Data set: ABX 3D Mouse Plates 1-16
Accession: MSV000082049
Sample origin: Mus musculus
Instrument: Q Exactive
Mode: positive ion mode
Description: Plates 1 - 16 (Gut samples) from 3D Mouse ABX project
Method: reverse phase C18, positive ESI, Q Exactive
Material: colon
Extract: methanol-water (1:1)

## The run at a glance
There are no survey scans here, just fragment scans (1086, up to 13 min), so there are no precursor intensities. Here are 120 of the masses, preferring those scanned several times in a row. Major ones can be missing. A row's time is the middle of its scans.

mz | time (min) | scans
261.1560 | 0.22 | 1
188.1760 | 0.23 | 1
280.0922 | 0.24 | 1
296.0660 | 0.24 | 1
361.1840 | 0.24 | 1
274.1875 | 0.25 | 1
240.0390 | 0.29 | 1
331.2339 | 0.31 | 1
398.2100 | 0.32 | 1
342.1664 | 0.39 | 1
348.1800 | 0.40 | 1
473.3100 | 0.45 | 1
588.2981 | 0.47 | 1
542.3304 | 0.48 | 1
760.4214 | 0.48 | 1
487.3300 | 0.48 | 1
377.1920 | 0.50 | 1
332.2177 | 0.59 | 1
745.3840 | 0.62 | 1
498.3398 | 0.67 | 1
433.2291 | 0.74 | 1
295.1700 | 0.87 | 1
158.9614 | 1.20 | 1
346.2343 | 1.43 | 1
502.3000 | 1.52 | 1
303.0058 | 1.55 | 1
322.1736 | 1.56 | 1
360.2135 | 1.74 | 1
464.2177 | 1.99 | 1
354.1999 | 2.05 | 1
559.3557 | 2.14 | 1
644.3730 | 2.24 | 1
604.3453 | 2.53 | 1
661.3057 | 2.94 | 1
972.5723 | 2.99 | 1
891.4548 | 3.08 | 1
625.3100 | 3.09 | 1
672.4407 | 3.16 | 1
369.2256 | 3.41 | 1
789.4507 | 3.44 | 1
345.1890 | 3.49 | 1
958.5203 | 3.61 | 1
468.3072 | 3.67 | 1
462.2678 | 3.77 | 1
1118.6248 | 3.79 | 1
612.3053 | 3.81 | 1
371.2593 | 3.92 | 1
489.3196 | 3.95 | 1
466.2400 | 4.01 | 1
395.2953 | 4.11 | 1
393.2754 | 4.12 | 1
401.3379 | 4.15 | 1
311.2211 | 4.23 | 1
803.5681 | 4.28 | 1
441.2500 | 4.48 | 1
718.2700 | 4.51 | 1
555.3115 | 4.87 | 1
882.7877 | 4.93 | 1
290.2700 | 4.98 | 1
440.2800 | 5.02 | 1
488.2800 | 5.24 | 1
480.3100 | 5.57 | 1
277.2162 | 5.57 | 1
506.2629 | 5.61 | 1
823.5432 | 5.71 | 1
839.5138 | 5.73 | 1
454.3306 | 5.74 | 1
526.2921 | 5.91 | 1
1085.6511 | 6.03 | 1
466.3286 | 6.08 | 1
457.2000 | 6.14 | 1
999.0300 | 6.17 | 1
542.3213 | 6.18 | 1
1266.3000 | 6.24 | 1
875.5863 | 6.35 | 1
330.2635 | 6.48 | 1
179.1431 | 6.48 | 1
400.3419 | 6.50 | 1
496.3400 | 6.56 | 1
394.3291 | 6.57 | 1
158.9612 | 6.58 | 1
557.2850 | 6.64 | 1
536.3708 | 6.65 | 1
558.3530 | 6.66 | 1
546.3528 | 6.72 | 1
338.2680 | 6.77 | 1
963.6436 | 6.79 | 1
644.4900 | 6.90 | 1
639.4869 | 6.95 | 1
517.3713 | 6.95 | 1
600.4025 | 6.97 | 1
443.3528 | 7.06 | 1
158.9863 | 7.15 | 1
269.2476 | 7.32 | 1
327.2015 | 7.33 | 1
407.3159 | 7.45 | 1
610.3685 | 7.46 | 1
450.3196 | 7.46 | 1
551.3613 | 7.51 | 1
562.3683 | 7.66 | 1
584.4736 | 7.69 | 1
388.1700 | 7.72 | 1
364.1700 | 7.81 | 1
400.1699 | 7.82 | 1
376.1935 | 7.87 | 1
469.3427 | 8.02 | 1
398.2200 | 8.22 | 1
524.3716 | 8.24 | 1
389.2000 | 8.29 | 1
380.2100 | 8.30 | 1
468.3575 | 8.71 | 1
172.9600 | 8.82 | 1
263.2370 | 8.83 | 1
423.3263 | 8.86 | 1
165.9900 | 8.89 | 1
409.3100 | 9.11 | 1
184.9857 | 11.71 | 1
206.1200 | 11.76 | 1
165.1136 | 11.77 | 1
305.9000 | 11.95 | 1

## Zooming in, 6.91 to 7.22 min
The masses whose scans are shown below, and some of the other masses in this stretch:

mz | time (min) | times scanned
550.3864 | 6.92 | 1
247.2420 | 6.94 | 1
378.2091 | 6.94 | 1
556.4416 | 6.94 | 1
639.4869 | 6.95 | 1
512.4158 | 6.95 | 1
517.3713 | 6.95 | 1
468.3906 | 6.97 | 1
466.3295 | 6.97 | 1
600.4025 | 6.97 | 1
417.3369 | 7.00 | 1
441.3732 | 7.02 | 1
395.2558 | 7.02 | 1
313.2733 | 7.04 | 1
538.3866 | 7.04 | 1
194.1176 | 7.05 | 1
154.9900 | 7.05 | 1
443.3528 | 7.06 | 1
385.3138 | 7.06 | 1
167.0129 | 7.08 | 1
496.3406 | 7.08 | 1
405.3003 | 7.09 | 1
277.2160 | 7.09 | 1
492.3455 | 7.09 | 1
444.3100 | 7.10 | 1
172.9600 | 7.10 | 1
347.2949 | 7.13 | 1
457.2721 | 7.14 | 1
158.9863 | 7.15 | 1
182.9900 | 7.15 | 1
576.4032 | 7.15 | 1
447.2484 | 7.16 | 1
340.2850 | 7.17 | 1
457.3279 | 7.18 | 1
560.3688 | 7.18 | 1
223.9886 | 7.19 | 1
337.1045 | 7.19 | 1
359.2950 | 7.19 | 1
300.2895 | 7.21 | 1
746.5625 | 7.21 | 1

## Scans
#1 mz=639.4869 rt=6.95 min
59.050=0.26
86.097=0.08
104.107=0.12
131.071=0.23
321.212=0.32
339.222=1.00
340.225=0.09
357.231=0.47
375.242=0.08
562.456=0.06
Low-mass fragments fit 131.071 C6H11O3+, 104.107 C5H14NO+, 86.097 C5H12N+, 59.050 C3H7O+.

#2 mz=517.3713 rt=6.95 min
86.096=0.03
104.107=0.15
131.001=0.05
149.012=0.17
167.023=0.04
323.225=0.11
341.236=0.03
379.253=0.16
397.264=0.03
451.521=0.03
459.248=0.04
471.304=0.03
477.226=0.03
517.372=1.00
Low-mass fragments fit 104.107 C5H14NO+, 86.096 C5H12N+.

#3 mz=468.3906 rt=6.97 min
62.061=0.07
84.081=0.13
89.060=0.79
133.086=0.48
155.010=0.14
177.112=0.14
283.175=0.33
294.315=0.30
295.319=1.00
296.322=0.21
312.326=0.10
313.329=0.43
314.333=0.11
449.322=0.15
Tentative composition C24H54NO7+. This scan alone may not settle the call.

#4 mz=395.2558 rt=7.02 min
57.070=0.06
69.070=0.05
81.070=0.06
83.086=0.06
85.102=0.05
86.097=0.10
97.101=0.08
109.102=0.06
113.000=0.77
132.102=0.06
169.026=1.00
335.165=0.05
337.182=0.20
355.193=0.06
Tentatively the lipid LPA O-16:1 (C19H39O6P, [M+H]+). This scan alone may not settle the call. (p = 0.51).
Peak formulas, by exact mass: 57.070 C4H9+; 69.070 C5H9+; 81.070 C6H9+; 83.086 C6H11+; 85.102 C6H13+; 97.101 C7H13+; 109.102 C8H13+; 113.000 CH6O4P+; 169.026 C4H10O5P+

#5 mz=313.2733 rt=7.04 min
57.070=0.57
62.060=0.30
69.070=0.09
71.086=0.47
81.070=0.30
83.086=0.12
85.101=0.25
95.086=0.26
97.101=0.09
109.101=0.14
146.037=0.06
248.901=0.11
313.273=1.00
Probably MG 16:0, C19H38O4, as [M+H-H2O]+. (p = 0.80).
Peak formulas, by exact mass: 57.070 C4H9+; 69.070 C5H9+; 71.086 C5H11+; 81.070 C6H9+; 83.086 C6H11+; 85.101 C6H13+; 95.086 C7H11+; 97.101 C7H13+; 109.101 C8H13+; 313.273 C19H37O3+ precursor

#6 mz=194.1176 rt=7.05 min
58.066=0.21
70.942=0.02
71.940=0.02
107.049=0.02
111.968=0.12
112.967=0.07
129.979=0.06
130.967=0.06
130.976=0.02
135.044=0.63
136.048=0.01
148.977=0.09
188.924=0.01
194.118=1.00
Likely formula C11H16NO2 ([M]+, ion C11H16NO2+). (p = 0.74).
Ranked candidates for C11H16NO2 [M]+: (4-carboxyphenyl)methyl-trimethylazanium, C[N+](C)(C)Cc1ccc(C(=O)O)cc1 (0.51); other (0.49)
Peak formulas, by exact mass: 58.066 C3H8N+; 135.044 C8H7O2+ (loss of C3H9N); 194.118 C11H16NO2+ precursor

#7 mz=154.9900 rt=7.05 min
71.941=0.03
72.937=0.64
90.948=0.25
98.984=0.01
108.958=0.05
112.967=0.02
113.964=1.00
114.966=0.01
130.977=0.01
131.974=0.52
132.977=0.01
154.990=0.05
Likely inorganic or metal-containing ion. (p = 0.80)

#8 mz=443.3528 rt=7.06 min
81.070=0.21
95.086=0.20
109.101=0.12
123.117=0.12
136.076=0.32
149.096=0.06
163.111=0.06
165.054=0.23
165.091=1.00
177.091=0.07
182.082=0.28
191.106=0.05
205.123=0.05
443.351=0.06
Tentative composition C29H47O3+. (p = 0.59).
Ranked candidates for C29H46O3 [M+H]+: CC(C)=CCCC(C)=CCCC(C)=CCCC(C)(O)CCc1c(C)c(C)c(O)c(O)c1C (0.11); CC(C)=CCCC(C)=CCCC(C)=CCCC(C)(O)CCc1c(C)c(O)c(C)c(C)c1O (0.10); CC(C)=CCCC(C)=CCCC(C)=CCCC(C)(O)CCc1c(C)c(C)c(C)c(O)c1O (0.10); CCC(C)=CCCC(C)=CCCC(C)=CCC(C)(O)CCc1c(C)c(O)c(C)c(C)c1O (0.04); other (0.65)
Peak formulas, by exact mass: 81.070 C6H9+; 95.086 C7H11+; 109.101 C8H13+; 123.117 C9H15+; 149.096 C10H13O+; 163.111 C11H15O+; 165.054 C9H9O3+; 165.091 C10H13O2+; 177.091 C11H13O2+; 191.106 C12H15O2+; 205.123 C13H17O2+; 443.351 C29H47O3+ precursor

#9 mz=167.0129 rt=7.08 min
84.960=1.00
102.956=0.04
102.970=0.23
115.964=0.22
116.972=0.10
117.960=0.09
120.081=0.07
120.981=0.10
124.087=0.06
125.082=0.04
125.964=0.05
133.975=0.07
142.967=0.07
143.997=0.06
Likely inorganic or metal-containing ion. (p = 0.80)

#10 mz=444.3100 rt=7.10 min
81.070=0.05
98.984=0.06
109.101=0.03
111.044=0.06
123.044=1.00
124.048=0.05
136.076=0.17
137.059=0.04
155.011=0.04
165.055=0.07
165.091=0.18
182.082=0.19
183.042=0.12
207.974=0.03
Tentative composition C27H42NO4+. This scan alone may not settle the call. (p = 0.74).
Peak formulas, by exact mass: 81.070 C6H9+; 111.044 C6H7O2+; 123.044 C7H7O2+; 136.076 C8H10NO+; 137.059 C8H9O2+; 165.055 C9H9O3+; 165.091 C10H13O2+; 182.082 C9H12NO3+

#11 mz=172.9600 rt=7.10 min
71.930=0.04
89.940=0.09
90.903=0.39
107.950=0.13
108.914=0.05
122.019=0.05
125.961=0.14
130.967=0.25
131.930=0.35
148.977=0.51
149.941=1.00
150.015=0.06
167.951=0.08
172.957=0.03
Likely inorganic or metal-containing ion. (p = 0.80)

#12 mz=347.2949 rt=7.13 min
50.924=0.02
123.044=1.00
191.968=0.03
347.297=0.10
Tentative composition C23H39O2+. (p = 0.82).
Ranked candidates for C23H38O2 [M+H]+: hexadecyl benzoate, CCCCCCCCCCCCCCCCOC(=O)c1ccccc1 (0.22); 4-[(Z)-heptadec-10-enyl]benzene-1,2-diol, CCCCCCC=CCCCCCCCCCc1ccc(O)c(O)c1 (0.06); hexadecan-2-yl benzoate, CCCCCCCCCCCCCCC(C)OC(=O)c1ccccc1 (0.04); other (0.68)
Peak formulas, by exact mass: 123.044 C7H7O2+; 347.297 C23H39O2+ precursor

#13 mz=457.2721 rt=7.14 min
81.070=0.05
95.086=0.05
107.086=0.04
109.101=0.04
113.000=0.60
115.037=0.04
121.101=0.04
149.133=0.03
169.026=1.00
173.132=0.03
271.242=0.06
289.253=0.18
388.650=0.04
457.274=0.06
Low-mass fragments fit 81.070 C6H9+. Formula candidates: C24H42O6P+, score 0.48.

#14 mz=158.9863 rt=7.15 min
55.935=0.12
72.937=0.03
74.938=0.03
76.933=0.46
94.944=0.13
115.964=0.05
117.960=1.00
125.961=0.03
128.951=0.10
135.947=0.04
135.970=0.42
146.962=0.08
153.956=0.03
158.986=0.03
Likely inorganic or metal-containing ion. (p = 0.80)

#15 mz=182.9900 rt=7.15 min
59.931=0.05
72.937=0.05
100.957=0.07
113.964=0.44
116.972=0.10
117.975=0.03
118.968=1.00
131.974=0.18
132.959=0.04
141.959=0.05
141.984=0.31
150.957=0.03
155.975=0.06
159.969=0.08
Likely inorganic or metal-containing ion. (p = 0.80)

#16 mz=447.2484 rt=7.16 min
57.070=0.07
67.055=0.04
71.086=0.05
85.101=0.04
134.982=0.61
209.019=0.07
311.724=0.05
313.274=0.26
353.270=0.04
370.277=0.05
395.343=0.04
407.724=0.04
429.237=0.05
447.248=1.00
Tentatively CCCCCCCCCCCCCCCC(=O)OCC(O)COP(=O)(O)OC or a related isomer (C20H41O7P, [M+Na]+). (p = 0.55). Class: Glycerophospholipids.
Peak formulas, by exact mass: 57.070 C4H9+; 67.055 C5H7+; 71.086 C5H11+; 85.101 C6H13+; 134.982 CH5NaO4P+; 209.019 C4H11NaO6P+; 313.274 C19H37O3+; 429.237 C20H39NaO6P+ (loss of H2O); 447.248 C20H41NaO7P+ precursor

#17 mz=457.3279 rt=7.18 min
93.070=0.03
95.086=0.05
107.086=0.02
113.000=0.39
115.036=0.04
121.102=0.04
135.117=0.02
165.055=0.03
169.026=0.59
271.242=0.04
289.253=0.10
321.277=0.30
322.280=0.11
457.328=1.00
Low-mass fragments fit 121.102 C9H13+, 95.086 C7H11+, 93.070 C7H9+. Formula candidates: C27H46NaO4+, score 0.09.

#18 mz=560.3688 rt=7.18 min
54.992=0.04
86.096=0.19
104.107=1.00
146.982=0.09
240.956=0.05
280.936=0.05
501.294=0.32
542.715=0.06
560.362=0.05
Probably LPC 19:0, C27H56NO7P, as [M+Na]+. (p = 0.88).
Peak formulas, by exact mass: 86.096 C5H12N+; 104.107 C5H14NO+; 146.982 C2H5NaO4P+; 501.294 C24H47NaO7P+ (loss of C3H9N)

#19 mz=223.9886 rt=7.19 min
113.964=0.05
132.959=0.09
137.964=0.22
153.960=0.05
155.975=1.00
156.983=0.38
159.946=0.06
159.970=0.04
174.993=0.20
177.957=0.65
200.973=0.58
Likely inorganic or metal-containing ion. (p = 0.80)

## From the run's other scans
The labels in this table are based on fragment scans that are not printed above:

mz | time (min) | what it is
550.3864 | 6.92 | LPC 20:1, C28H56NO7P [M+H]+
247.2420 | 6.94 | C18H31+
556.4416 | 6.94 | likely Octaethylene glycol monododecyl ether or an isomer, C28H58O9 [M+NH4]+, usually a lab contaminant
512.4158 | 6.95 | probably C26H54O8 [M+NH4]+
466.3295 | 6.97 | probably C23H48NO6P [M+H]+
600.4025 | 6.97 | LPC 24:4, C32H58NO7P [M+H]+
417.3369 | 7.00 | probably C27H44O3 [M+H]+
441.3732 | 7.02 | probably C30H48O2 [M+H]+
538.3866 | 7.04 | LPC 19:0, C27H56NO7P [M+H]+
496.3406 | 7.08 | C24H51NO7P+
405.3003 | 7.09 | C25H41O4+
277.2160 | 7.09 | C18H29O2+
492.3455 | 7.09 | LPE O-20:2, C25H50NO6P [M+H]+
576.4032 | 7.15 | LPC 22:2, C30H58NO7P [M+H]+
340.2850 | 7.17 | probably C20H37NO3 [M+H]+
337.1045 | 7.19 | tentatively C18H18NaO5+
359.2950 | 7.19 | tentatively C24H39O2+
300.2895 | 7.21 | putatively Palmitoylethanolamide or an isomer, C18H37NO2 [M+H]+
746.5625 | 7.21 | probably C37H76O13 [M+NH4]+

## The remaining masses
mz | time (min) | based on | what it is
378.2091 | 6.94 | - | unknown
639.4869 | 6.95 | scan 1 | unknown
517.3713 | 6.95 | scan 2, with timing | probably [M+Na]+ of the molecule that gives 512.4158 (C26H54O8)
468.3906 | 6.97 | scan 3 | tentatively C24H54NO7+
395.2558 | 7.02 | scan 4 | tentatively LPA O-16:1, C19H39O6P [M+H]+
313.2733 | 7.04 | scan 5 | likely MG 16:0, C19H38O4 [M+H-H2O]+
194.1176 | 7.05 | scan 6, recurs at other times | probably C11H16NO2 [M]+ (perhaps background, or a peak's tail)
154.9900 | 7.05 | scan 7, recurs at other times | probably an inorganic or metal-containing ion (perhaps background, or a peak's tail)
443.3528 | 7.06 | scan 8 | tentatively C29H47O3+
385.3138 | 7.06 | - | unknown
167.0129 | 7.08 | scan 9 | probably an inorganic or metal-containing ion
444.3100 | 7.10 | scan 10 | tentatively C27H42NO4+
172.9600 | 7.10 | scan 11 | probably an inorganic or metal-containing ion
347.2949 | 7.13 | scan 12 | tentatively C23H39O2+
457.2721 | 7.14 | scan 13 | unknown
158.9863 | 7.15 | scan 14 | probably an inorganic or metal-containing ion
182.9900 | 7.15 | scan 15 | probably an inorganic or metal-containing ion
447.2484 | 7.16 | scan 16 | tentatively CCCCCCCCCCCCCCCC(=O)OCC(O)COP(=O)(O)OC or an isomer, C20H41O7P [M+Na]+
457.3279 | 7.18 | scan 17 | unknown
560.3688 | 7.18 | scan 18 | likely LPC 19:0, C27H56NO7P [M+Na]+
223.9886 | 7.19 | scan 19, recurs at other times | probably an inorganic or metal-containing ion (perhaps background, or a peak's tail)

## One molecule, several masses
- At 6.95 min, 2 masses probably come from one molecule, C26H54O8: 512.4158 [M+NH4]+ and 517.3713 [M+Na]+.